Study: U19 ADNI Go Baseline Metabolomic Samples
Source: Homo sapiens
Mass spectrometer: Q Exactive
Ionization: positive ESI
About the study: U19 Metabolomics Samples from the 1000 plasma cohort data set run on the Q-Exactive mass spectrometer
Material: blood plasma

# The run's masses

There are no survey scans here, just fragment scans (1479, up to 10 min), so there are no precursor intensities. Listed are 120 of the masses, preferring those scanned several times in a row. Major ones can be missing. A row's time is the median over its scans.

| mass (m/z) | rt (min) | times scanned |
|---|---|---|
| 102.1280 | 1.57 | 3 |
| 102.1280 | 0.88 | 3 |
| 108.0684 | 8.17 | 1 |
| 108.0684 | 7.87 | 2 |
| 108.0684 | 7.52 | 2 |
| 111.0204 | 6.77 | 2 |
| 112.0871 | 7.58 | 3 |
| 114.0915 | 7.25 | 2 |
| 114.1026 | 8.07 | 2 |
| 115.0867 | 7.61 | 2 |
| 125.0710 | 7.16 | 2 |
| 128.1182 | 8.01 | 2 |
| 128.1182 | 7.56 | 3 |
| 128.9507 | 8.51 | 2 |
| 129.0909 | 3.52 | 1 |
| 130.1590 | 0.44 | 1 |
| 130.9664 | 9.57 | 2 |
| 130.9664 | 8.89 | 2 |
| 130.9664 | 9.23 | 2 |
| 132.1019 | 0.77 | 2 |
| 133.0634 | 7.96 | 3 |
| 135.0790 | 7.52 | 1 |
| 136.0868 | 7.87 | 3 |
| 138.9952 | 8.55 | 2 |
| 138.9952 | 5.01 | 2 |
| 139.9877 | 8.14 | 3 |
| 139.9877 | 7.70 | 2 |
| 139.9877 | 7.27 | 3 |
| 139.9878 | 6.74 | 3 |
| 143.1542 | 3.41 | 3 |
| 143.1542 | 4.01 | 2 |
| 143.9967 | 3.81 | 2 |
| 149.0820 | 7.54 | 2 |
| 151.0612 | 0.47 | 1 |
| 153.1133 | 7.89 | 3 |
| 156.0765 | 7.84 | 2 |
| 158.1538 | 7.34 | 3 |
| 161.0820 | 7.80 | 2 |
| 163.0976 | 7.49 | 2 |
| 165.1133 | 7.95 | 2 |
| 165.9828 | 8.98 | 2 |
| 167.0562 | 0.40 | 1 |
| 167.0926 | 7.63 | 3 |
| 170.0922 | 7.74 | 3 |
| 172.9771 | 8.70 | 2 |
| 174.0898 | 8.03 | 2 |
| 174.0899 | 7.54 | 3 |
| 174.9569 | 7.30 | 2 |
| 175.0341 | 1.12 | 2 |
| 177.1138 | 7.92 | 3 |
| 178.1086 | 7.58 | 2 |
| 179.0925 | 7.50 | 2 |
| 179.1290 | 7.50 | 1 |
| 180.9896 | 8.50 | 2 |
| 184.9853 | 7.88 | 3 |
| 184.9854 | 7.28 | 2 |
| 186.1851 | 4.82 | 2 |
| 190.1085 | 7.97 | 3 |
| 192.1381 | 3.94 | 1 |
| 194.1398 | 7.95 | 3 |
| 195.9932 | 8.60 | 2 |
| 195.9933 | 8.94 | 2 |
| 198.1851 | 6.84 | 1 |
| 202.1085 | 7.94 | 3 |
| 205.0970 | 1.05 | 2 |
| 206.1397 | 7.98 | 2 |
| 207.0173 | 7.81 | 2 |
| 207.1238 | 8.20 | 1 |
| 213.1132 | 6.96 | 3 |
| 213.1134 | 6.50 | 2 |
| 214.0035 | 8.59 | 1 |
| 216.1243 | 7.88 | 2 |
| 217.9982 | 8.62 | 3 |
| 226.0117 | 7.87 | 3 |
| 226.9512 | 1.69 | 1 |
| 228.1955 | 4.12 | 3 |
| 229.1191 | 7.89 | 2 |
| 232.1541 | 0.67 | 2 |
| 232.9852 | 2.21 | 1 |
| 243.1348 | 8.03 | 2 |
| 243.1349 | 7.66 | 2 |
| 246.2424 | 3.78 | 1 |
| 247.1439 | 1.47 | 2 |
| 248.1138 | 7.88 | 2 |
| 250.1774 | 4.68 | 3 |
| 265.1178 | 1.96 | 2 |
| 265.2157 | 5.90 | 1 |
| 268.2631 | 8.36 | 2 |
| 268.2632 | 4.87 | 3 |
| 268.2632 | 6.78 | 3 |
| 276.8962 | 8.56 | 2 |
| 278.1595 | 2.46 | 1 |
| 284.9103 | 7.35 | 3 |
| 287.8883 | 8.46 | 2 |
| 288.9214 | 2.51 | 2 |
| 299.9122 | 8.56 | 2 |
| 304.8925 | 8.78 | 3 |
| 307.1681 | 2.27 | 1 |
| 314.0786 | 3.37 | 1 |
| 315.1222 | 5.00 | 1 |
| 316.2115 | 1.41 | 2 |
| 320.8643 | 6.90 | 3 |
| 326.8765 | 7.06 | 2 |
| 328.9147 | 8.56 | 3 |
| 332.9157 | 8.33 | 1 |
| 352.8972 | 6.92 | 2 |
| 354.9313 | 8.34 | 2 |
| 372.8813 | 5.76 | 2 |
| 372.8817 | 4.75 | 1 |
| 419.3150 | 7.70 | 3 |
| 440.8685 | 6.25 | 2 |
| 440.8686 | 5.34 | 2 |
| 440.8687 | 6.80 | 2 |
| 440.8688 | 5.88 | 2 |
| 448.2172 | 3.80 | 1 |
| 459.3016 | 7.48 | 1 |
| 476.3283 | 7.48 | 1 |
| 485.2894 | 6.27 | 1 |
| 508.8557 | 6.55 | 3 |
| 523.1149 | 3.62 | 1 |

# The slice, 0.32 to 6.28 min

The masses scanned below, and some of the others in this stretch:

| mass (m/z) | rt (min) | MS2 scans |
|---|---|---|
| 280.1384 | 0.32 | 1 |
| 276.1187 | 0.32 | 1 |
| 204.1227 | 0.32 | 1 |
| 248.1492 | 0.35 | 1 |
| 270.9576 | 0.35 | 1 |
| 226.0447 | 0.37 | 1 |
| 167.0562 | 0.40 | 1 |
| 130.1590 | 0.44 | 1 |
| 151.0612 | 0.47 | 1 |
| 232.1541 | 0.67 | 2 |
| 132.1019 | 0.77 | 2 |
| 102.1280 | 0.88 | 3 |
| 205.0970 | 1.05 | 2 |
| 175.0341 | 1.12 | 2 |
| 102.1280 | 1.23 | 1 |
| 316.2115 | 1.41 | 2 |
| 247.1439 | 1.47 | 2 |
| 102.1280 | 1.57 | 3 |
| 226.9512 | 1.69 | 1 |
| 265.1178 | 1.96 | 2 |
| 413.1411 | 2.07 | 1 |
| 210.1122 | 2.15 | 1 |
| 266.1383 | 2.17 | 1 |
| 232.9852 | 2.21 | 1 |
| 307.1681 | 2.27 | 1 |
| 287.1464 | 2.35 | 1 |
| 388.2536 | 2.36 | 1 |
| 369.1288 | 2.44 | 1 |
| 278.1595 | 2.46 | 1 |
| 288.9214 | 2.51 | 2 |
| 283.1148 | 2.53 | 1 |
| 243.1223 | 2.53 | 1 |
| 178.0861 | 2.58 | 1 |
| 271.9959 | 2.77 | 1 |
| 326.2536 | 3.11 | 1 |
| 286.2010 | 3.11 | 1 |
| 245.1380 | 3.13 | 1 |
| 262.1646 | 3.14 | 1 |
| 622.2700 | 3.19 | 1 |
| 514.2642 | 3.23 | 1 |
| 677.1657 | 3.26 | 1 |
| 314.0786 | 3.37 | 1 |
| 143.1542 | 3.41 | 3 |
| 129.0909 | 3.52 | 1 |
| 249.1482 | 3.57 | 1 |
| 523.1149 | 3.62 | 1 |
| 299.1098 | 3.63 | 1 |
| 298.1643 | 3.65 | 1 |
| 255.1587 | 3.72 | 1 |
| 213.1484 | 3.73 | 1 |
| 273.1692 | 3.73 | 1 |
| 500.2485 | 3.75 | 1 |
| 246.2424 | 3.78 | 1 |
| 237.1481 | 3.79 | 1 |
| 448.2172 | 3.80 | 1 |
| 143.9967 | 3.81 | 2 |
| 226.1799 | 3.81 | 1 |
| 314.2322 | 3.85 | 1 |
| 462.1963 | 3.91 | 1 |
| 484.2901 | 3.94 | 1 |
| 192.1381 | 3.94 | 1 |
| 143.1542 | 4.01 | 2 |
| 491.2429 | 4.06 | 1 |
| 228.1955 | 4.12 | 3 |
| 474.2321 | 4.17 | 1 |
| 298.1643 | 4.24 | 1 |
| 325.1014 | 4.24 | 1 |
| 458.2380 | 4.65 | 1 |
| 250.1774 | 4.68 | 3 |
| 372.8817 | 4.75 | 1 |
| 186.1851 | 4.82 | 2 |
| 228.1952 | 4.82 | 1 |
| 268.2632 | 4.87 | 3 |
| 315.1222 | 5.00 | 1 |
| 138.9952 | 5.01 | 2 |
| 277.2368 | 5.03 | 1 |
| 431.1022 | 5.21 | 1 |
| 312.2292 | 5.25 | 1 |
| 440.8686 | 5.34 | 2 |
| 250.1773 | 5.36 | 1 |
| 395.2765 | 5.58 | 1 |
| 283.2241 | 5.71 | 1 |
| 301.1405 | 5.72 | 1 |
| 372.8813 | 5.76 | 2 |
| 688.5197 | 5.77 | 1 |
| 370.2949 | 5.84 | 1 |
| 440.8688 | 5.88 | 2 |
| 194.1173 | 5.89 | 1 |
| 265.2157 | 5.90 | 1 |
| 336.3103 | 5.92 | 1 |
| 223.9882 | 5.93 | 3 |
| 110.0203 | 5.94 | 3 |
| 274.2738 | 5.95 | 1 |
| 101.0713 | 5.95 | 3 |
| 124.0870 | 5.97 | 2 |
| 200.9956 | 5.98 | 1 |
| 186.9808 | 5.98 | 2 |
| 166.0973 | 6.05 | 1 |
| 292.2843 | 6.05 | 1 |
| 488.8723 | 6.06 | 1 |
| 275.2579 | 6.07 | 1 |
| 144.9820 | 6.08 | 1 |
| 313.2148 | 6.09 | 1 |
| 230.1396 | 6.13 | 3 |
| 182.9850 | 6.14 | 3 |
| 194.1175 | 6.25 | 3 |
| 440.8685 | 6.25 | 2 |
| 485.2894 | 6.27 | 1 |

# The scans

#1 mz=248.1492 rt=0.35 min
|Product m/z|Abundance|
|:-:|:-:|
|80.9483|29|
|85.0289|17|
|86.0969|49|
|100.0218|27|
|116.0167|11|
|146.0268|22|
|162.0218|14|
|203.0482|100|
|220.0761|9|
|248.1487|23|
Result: Ion formula probably C11H22NO5+. This scan alone may not settle the call. Some main peaks are unassigned, so the spectrum may be mixed.

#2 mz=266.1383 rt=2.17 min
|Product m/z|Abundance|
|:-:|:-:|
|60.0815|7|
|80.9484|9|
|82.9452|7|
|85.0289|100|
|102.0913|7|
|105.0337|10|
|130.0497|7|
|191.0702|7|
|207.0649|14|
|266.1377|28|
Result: Composition C14H20NO4+; not identified further.
Assigned peaks: 266.1377 C14H20NO4+ precursor; 207.0649 C11H11O4+ (loss of C3H9N); 191.0702 C11H11O3+ (loss of C3H9NO); 130.0497 C5H8NO3+; 105.0337 C7H5O+; 102.0913 C5H12NO+; 85.0289 C4H5O2+; 60.0815 C3H10N+

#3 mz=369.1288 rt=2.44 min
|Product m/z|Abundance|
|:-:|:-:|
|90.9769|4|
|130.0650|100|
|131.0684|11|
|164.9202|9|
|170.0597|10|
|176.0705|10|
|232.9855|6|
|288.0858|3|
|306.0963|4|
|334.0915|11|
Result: Likely formula C16H17NO8 ([M+NH4]+, ion C16H21N2O8+).
Chance of each structure for C16H17NO8 [M+NH4]+: O=C(O)Cc1cn(C2OC(C(=O)O)C(O)C(O)C2O)c2ccccc12 (in silico) (0.11); none of these (0.89)
Assigned peaks: 334.0915 C16H16NO7+ (loss of H2O + NH3); 176.0705 C10H10NO2+; 170.0597 C11H8NO+; 130.0650 C9H8N+

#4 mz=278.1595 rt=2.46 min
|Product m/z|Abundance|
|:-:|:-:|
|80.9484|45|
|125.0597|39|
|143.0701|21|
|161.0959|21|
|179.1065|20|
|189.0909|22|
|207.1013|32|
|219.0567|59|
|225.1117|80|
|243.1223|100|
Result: Likely formula C12H20O6 ([M+NH4]+, ion C12H24NO6+).
Assigned peaks: 243.1223 C12H19O5+ (loss of H2O + NH3); 225.1117 C12H17O4+ (loss of 2 H2O + NH3); 207.1013 C12H15O3+; 189.0909 C12H13O2+; 179.1065 C11H15O2+; 161.0959 C11H13O+; 143.0701 C7H11O3+; 125.0597 C7H9O2+

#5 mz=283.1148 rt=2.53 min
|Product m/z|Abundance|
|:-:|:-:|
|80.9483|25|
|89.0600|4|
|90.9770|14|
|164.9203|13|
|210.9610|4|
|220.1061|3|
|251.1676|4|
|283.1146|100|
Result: Elutes with scan 4, and the two masses fit one molecule, C12H20O6, as [M+NH4]+ there and [M+Na]+ here. That would make the ion C12H20NaO6+.

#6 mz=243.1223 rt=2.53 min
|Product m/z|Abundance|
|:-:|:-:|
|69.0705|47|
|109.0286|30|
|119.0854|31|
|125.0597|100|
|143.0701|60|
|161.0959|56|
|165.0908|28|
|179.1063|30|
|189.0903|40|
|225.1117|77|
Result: Appears at about the same time as scan 4, and the two masses fit one molecule, C12H20O6, as [M+NH4]+ there and [M+H-H2O]+ here. The ion is then C12H19O5+.
Assigned peaks: 225.1117 C12H17O4+ (loss of H2O); 189.0903 C12H13O2+ (loss of 3 H2O); 179.1063 C11H15O2+ (loss of CH2O2 + H2O); 165.0908 C10H13O2+ (loss of C2H6O3); 161.0959 C11H13O+; 143.0701 C7H11O3+; 125.0597 C7H9O2+; 119.0854 C9H11+; 109.0286 C6H5O2+; 69.0705 C5H9+

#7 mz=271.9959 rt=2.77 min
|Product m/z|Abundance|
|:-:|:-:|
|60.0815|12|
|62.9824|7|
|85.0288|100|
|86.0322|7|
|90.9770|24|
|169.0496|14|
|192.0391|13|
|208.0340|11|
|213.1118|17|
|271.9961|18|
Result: Neutral losses: SO3 to 192.0391. Fragments with one fitting formula: 85.0288 C4H5O2+. No formula scored well. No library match.

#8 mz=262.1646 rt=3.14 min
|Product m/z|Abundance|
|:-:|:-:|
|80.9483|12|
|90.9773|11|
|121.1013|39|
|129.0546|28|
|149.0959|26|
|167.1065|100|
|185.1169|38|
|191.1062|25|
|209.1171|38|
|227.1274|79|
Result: Likely formula C12H20O5 ([M+NH4]+, ion C12H24NO5+).
Assigned peaks: 227.1274 C12H19O4+ (loss of H2O + NH3); 209.1171 C12H17O3+ (loss of 2 H2O + NH3); 191.1062 C12H15O2+; 185.1169 C10H17O3+ (loss of C2H7NO2); 167.1065 C10H15O2+; 149.0959 C10H13O+; 129.0546 C6H9O3+; 121.1013 C9H13+

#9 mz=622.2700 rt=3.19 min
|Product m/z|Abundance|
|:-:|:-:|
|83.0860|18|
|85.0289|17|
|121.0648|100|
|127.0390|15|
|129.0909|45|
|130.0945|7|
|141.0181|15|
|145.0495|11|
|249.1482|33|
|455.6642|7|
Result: Candidate ion formulas, none certain: C27H44NO15+, score 0.85. The first would be C27H40O15 as [M+NH4]+. If C27H44NO15+: assigned product ions: 249.1482 C15H21O3+, 145.0495 C6H9O4+, 141.0181 C6H5O4+, 129.0909 C7H13O2+, 127.0390 C6H7O3+, 121.0648 C8H9O+, 85.0289 C4H5O2+, 83.0860 C6H11+. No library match.

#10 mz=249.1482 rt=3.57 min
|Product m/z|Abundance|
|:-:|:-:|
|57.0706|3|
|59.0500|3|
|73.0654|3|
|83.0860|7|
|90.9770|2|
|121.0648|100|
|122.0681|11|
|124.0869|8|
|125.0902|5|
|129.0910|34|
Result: Composition C15H21O3+; not identified further.
Assigned peaks: 129.0910 C7H13O2+; 121.0648 C8H9O+; 83.0860 C6H11+

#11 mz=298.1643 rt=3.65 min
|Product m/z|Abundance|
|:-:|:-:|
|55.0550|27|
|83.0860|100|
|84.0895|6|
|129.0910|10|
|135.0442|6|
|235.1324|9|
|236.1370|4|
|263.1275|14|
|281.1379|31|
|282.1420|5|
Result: Tentatively 3-(4-carboxy-4-methylpentoxy)-4-methylbenzoic acid, Cc1ccc(C(=O)O)cc1OCCCC(C)(C)C(=O)O or a related isomer (C15H20O5, [M+NH4]+).
Chance of each structure for C15H20O5 [M+NH4]+: 3-(4-carboxy-4-methylpentoxy)-4-methylbenzoic acid, Cc1ccc(C(=O)O)cc1OCCCC(C)(C)C(=O)O (0.41); none of these (0.59)
Assigned peaks: 281.1379 C15H21O5+ (loss of NH3); 263.1275 C15H19O4+ (loss of H2O + NH3); 235.1324 C14H19O3+ (loss of CH5NO2); 135.0442 C8H7O2+; 129.0910 C7H13O2+; 83.0860 C6H11+; 55.0550 C4H7+

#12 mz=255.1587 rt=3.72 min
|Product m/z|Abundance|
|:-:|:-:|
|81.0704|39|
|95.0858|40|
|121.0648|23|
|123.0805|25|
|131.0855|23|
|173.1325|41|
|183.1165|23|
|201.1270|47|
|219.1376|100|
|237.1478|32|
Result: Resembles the [M+H-H2O]+ spectrum of FA 18:2;O3 (m/z 311.2217); the precursor differs by -C4H8. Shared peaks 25, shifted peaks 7. That gives C14H23O4+. The formula is firmer than the structure.
Assigned peaks: 237.1478 C14H21O3+ (loss of H2O); 219.1376 C14H19O2+ (loss of 2 H2O); 201.1270 C14H17O+ (loss of 3 H2O); 183.1165 C14H15+; 173.1325 C13H17+; 131.0855 C10H11+; 123.0805 C8H11O+; 121.0648 C8H9O+; 95.0858 C7H11+; 81.0704 C6H9+

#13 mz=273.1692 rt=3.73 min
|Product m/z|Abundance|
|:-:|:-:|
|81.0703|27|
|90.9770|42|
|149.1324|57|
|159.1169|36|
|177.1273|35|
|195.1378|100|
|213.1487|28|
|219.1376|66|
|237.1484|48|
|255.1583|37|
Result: Likely formula C14H24O5 ([M+H]+, ion C14H25O5+).
Chance of each structure for C14H24O5 [M+H]+: 8-[5-(carboxymethyl)oxolan-2-yl]octanoic acid, O=C(O)CCCCCCCC1CCC(CC(=O)O)O1 (0.34); none of these (0.66)
Assigned peaks: 255.1583 C14H23O4+ (loss of H2O); 237.1484 C14H21O3+ (loss of 2 H2O); 219.1376 C14H19O2+ (loss of 3 H2O); 213.1487 C12H21O3+ (loss of C2H4O2); 195.1378 C12H19O2+ (loss of C2H6O3); 177.1273 C12H17O+; 159.1169 C12H15+; 149.1324 C11H17+; 81.0703 C6H9+

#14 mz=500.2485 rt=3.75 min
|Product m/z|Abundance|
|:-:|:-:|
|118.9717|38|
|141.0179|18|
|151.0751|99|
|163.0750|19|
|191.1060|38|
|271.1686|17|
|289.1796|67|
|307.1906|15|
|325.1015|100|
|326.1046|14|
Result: Ion formula probably C24H38NO10+.
Assigned peaks: 307.1906 C18H27O4+; 289.1796 C18H25O3+; 271.1686 C18H23O2+; 191.1060 C12H15O2+; 163.0750 C10H11O2+; 151.0751 C9H11O2+; 141.0179 C6H5O4+

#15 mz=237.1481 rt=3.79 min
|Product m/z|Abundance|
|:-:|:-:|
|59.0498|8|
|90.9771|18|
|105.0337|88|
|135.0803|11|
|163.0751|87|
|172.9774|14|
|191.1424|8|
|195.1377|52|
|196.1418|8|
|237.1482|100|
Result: Appears at about the same time as scan 13, and the two masses fit one molecule, C14H24O5, as [M+H]+ there and [M+H-2H2O]+ here. That would make the ion C14H21O3+.
Assigned peaks: 237.1482 C14H21O3+ precursor; 195.1377 C12H19O2+ (loss of C2H2O); 191.1424 C13H19O+ (loss of CH2O2); 163.0751 C10H11O2+ (loss of C4H10O); 135.0803 C9H11O+; 105.0337 C7H5O+; 59.0498 C3H7O+

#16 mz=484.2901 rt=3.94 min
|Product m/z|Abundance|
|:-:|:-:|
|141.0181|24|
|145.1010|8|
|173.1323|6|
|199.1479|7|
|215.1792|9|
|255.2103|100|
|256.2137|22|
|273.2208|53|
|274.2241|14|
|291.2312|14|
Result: Likely Androsterone glucuronide, CC12CCC3C(CCC4CC(OC5OC(C(=O)O)C(O)C(O)C5O)CCC43C)C1CCC2=O or a close isomer (C25H38O8, [M+NH4]+). Class: Steroids and steroid derivatives.
Assigned peaks: 291.2312 C19H31O2+; 273.2208 C19H29O+; 255.2103 C19H27+; 215.1792 C16H23+; 199.1479 C15H19+; 173.1323 C13H17+; 145.1010 C11H13+; 141.0181 C6H5O4+

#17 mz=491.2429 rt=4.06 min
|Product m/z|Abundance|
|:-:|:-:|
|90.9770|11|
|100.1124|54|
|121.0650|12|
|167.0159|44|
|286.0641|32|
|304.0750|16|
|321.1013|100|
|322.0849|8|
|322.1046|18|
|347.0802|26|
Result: Ion formula probably C23H35N6O4S+.
Assigned peaks: 347.0802 C15H15N4O4S+; 322.0849 C14H16N3O4S+; 321.1013 C14H17N4O3S+; 304.0750 C14H14N3O3S+; 286.0641 C14H12N3O2S+; 167.0159 C8H7O2S+; 121.0650 C8H9O+; 100.1124 C6H14N+

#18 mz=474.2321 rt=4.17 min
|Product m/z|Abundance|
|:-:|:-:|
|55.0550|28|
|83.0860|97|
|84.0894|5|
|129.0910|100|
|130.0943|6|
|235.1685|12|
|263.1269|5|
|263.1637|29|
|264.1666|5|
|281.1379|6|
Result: Fragments with one fitting formula: 129.0910 C7H13O2+, 83.0860 C6H11+. No formula scored well. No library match.

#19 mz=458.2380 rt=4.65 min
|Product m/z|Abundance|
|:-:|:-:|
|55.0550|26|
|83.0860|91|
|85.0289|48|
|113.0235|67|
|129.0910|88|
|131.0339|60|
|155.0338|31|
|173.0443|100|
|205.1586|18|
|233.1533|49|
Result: Ion formula probably C22H36NO9+.
Assigned peaks: 233.1533 C15H21O2+; 205.1586 C14H21O+; 173.0443 C7H9O5+; 155.0338 C7H7O4+; 131.0339 C5H7O4+; 129.0910 C7H13O2+; 113.0235 C5H5O3+; 85.0289 C4H5O2+; 83.0860 C6H11+; 55.0550 C4H7+

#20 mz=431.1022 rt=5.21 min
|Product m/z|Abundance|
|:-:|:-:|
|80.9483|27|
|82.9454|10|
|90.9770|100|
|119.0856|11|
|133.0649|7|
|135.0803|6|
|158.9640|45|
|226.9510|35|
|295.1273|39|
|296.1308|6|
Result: Fragments with one fitting formula: 135.0803 C9H11O+, 119.0856 C9H11+. No formula scored well. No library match.

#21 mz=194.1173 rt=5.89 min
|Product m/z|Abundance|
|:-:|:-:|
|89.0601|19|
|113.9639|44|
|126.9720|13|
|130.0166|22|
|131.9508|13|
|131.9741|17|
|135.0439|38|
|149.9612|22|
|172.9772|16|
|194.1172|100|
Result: Composition C11H16NO2+; not identified further. This scan alone may not settle the call.

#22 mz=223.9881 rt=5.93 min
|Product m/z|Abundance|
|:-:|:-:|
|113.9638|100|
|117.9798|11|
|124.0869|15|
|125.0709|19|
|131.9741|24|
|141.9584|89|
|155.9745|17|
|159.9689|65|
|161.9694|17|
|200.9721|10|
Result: Likely inorganic or metal-containing ion.

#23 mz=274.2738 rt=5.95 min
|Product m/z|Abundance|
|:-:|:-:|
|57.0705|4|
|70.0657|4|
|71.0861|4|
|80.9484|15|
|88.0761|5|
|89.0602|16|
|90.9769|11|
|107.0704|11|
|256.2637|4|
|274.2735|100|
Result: Composition C16H36NO2+; not identified further.

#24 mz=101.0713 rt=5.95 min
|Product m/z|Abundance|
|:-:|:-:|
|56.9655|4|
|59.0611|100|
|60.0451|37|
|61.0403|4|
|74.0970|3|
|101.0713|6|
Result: Ion formula probably C4H9N2O+.
Assigned peaks: 101.0713 C4H9N2O+ precursor; 60.0451 C2H6NO+ (loss of C2H3N); 59.0611 C2H7N2+ (loss of C2H2O)

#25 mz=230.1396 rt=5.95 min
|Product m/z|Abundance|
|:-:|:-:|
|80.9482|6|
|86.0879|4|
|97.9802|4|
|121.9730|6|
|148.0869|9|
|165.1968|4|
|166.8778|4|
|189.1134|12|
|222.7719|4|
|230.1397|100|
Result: Ion formula probably C12H16N5+. This scan alone may not settle the call.

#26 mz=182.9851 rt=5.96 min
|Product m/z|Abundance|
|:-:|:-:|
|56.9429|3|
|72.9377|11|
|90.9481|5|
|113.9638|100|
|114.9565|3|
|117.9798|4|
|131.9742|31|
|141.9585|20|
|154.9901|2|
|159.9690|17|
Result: Likely inorganic or metal-containing ion.

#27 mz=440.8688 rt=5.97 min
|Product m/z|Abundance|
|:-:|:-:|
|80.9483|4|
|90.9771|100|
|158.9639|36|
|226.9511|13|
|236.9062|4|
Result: Likely inorganic or metal-containing ion.

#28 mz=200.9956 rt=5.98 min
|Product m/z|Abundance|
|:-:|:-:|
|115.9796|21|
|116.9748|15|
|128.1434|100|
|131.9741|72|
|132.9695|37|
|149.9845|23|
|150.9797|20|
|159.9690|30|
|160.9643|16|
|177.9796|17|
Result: Likely inorganic or metal-containing ion.

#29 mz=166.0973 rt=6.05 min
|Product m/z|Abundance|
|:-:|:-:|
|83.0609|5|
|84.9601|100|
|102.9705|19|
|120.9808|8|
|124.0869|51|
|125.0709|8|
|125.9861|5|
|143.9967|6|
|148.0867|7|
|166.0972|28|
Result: Likely formula C8H11N3O ([M+H]+, ion C8H12N3O+). Some main peaks are unassigned, so the spectrum may be mixed.

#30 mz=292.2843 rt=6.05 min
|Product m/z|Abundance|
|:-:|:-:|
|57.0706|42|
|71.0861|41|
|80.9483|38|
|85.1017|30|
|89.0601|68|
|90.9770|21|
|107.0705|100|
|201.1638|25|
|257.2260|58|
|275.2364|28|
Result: Tentatively 2-(2-dodecoxyethoxy)ethanol, CCCCCCCCCCCCOCCOCCO or a related isomer (C16H34O3, [M+NH4]+). Class: Organooxygen compounds.
Assigned peaks: 107.0705 C4H11O3+; 85.1017 C6H13+; 71.0861 C5H11+; 57.0706 C4H9+

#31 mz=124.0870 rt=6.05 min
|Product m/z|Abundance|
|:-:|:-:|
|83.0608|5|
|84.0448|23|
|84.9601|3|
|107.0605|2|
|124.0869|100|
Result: Ion formula probably C6H10N3+.

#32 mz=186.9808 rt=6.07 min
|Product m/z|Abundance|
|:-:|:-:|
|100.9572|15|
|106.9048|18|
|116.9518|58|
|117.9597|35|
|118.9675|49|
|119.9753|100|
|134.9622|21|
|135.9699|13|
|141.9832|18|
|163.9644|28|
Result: Likely inorganic or metal-containing ion.

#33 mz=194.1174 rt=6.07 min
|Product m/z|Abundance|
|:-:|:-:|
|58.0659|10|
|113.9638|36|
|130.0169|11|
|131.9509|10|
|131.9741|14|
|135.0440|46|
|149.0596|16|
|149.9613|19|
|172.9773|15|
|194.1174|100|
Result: Composition C11H16NO2+; not identified further. This scan alone may not settle the call.

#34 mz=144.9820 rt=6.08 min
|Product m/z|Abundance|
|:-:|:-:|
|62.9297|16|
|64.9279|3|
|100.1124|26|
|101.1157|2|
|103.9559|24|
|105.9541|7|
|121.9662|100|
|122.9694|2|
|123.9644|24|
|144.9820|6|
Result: Likely inorganic or metal-containing ion.

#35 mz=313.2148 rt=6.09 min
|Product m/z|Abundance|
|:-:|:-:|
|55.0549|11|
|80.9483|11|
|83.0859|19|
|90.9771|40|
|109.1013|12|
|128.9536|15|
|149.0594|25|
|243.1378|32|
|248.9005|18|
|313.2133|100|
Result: Appears at about the same time as scan 30, and together they fit one molecule, C16H34O3, as [M+NH4]+ there and [M+K]+ here. Going by this scan only: Fragments with one fitting formula: 109.1013 C8H13+, 83.0859 C6H11+. No formula scored well. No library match.

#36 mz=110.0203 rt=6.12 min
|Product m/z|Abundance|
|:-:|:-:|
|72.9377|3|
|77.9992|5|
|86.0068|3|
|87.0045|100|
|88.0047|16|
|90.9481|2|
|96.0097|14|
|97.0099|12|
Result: Likely inorganic or metal-containing ion. This scan alone may not settle the call.

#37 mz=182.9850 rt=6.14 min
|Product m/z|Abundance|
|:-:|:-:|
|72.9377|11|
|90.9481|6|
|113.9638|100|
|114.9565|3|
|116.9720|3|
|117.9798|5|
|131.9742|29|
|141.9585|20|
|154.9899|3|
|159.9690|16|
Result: Likely inorganic or metal-containing ion.

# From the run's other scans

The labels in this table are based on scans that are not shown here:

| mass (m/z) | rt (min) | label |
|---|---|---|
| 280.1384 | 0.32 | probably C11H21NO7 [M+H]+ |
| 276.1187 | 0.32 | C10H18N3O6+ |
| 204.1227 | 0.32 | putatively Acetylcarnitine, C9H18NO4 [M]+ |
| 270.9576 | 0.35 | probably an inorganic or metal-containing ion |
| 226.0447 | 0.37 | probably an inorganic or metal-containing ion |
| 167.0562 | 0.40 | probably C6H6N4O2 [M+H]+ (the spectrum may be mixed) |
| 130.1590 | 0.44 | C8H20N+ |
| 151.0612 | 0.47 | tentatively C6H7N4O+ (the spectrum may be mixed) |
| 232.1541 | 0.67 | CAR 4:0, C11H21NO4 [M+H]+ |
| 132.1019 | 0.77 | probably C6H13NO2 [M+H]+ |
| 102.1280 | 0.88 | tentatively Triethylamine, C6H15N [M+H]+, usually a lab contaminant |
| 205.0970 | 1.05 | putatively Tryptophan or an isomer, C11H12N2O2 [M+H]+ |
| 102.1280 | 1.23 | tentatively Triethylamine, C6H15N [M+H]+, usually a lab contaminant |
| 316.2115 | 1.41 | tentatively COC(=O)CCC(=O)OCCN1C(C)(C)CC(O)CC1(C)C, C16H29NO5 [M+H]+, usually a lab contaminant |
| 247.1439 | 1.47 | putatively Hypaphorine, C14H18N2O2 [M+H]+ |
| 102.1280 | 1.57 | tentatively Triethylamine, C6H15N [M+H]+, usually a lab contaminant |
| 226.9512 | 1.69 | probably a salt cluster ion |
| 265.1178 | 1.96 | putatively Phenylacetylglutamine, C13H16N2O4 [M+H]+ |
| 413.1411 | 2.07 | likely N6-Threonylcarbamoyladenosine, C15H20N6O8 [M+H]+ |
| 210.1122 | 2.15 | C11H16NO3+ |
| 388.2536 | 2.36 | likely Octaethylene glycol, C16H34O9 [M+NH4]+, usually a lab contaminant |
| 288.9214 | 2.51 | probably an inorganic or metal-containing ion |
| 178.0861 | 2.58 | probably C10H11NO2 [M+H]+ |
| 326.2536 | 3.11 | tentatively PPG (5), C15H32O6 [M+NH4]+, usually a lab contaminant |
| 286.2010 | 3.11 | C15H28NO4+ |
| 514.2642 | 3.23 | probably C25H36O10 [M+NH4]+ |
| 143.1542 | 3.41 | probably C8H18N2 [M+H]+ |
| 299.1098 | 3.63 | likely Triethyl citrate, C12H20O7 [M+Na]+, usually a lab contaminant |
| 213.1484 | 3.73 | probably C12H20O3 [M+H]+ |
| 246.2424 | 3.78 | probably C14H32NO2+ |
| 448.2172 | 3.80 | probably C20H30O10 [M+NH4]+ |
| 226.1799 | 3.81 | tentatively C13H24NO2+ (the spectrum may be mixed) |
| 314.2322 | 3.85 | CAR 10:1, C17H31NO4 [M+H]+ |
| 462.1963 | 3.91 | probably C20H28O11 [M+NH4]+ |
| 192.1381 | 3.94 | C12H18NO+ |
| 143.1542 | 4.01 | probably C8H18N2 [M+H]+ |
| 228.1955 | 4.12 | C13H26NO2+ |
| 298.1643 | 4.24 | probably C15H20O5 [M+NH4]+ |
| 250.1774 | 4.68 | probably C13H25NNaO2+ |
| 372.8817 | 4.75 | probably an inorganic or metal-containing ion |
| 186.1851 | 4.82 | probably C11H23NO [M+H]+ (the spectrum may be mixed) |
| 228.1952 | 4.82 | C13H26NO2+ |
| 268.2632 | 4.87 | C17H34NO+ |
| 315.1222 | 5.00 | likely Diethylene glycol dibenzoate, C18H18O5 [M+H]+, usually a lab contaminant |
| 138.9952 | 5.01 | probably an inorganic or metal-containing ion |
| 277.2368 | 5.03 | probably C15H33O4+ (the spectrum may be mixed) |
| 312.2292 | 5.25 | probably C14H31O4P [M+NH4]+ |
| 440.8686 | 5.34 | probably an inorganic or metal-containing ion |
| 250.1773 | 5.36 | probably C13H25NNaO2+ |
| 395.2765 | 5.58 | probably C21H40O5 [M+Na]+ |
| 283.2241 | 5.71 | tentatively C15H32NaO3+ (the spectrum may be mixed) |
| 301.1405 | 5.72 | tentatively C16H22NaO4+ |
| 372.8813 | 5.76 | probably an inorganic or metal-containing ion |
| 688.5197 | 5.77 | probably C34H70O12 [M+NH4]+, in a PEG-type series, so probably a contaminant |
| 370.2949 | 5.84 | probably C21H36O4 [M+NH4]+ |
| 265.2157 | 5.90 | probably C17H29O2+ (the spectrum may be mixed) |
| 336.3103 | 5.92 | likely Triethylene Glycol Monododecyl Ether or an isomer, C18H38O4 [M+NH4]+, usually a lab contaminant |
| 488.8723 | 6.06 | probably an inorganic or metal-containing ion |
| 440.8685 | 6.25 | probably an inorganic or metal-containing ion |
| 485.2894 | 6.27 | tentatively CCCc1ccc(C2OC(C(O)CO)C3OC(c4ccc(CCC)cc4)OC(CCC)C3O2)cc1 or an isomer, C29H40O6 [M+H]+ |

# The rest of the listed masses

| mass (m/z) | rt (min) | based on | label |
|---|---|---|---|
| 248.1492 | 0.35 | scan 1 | tentatively C11H22NO5+ (the spectrum may be mixed) |
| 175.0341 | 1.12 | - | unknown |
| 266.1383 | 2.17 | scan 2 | C14H20NO4+ |
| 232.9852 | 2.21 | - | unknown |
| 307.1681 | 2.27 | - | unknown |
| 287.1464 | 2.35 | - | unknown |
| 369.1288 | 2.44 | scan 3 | probably C16H17NO8 [M+NH4]+ |
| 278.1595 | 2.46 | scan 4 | probably C12H20O6 [M+NH4]+ |
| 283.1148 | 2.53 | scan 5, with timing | probably [M+Na]+ of the molecule that gives 278.1595 (C12H20O6) |
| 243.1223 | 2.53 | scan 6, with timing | probably [M+H-H2O]+ of the molecule that gives 278.1595 (C12H20O6) |
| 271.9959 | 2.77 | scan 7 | unknown |
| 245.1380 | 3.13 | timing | probably [M+H]+ of the molecule that gives 262.1646 (C12H20O5) |
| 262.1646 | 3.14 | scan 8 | probably C12H20O5 [M+NH4]+ |
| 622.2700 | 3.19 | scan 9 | unknown |
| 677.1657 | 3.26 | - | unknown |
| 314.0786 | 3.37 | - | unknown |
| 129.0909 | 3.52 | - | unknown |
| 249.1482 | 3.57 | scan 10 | C15H21O3+ |
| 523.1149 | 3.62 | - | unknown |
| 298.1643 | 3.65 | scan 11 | tentatively 3-(4-carboxy-4-methylpentoxy)-4-methylbenzoic acid or an isomer, C15H20O5 [M+NH4]+ |
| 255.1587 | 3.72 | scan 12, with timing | probably [M+H-H2O]+ of the molecule that gives 273.1692 (C14H24O5) |
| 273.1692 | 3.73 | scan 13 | probably C14H24O5 [M+H]+ |
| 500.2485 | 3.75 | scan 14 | tentatively C24H38NO10+ |
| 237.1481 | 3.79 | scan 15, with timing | probably [M+H-2H2O]+ of the molecule that gives 273.1692 (C14H24O5) |
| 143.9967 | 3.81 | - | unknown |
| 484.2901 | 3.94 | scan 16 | likely Androsterone glucuronide or an isomer, C25H38O8 [M+NH4]+ |
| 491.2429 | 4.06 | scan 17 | tentatively C23H35N6O4S+ |
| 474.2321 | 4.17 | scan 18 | unknown |
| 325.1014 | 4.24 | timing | probably [M+2Na-H]+ of the molecule that gives 298.1643 (C15H20O5) |
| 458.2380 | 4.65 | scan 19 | tentatively C22H36NO9+ |
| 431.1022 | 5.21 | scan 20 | unknown |
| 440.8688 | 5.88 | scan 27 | probably an inorganic or metal-containing ion |
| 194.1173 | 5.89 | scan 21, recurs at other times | probably C11H16NO2+ (perhaps background, or a peak's tail) |
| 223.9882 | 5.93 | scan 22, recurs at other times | probably an inorganic or metal-containing ion (perhaps background, or a peak's tail) |
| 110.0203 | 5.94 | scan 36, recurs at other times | probably an inorganic or metal-containing ion (perhaps background, or a peak's tail) |
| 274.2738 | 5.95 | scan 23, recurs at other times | probably C16H36NO2+ (perhaps background, or a peak's tail) |
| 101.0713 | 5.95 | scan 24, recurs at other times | tentatively C4H9N2O+ (perhaps background, or a peak's tail) |
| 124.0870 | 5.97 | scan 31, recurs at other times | tentatively C6H10N3+ (perhaps background, or a peak's tail) |
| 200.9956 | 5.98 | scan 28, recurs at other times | probably an inorganic or metal-containing ion (perhaps background, or a peak's tail) |
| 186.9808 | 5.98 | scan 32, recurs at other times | probably an inorganic or metal-containing ion (perhaps background, or a peak's tail) |
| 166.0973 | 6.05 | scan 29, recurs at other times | probably C8H11N3O [M+H]+ (the spectrum may be mixed) (perhaps background, or a peak's tail) |
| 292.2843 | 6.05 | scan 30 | tentatively 2-(2-dodecoxyethoxy)ethanol or an isomer, C16H34O3 [M+NH4]+, usually a lab contaminant |
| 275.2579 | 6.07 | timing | probably [M+H]+ of the molecule that gives 292.2843 (tentatively 2-(2-dodecoxyethoxy)ethanol or an isomer), usually a lab contaminant |
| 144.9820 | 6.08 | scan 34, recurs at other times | probably an inorganic or metal-containing ion (perhaps background, or a peak's tail) |
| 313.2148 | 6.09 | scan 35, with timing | probably [M+K]+ of the molecule that gives 292.2843 (tentatively 2-(2-dodecoxyethoxy)ethanol or an isomer), usually a lab contaminant |
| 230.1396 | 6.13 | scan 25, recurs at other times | tentatively C12H16N5+ (perhaps background, or a peak's tail) |
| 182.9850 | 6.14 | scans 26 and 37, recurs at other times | probably an inorganic or metal-containing ion (perhaps background, or a peak's tail) |
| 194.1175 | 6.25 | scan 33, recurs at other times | probably C11H16NO2+ (perhaps background, or a peak's tail) |

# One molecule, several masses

- At 2.46 min, 3 masses probably come from one molecule, C12H20O6: 278.1595 [M+NH4]+, 283.1148 [M+Na]+ and 243.1223 [M+H-H2O]+.
- At 3.14 min, 2 masses probably come from one molecule, C12H20O5: 262.1646 [M+NH4]+ and 245.1380 [M+H]+.
- At 3.73 min, 3 masses probably come from one molecule, C14H24O5: 273.1692 [M+H]+, 255.1587 [M+H-H2O]+ and 237.1481 [M+H-2H2O]+.
- At 4.24 min, 2 masses probably come from one molecule, C15H20O5: 298.1643 [M+NH4]+ and 325.1014 [M+2Na-H]+.
- At 6.05 min, 3 masses probably come from one molecule, tentatively 2-(2-dodecoxyethoxy)ethanol or an isomer (C16H34O3), usually a lab contaminant: 292.2843 [M+NH4]+, 275.2579 [M+H]+ and 313.2148 [M+K]+.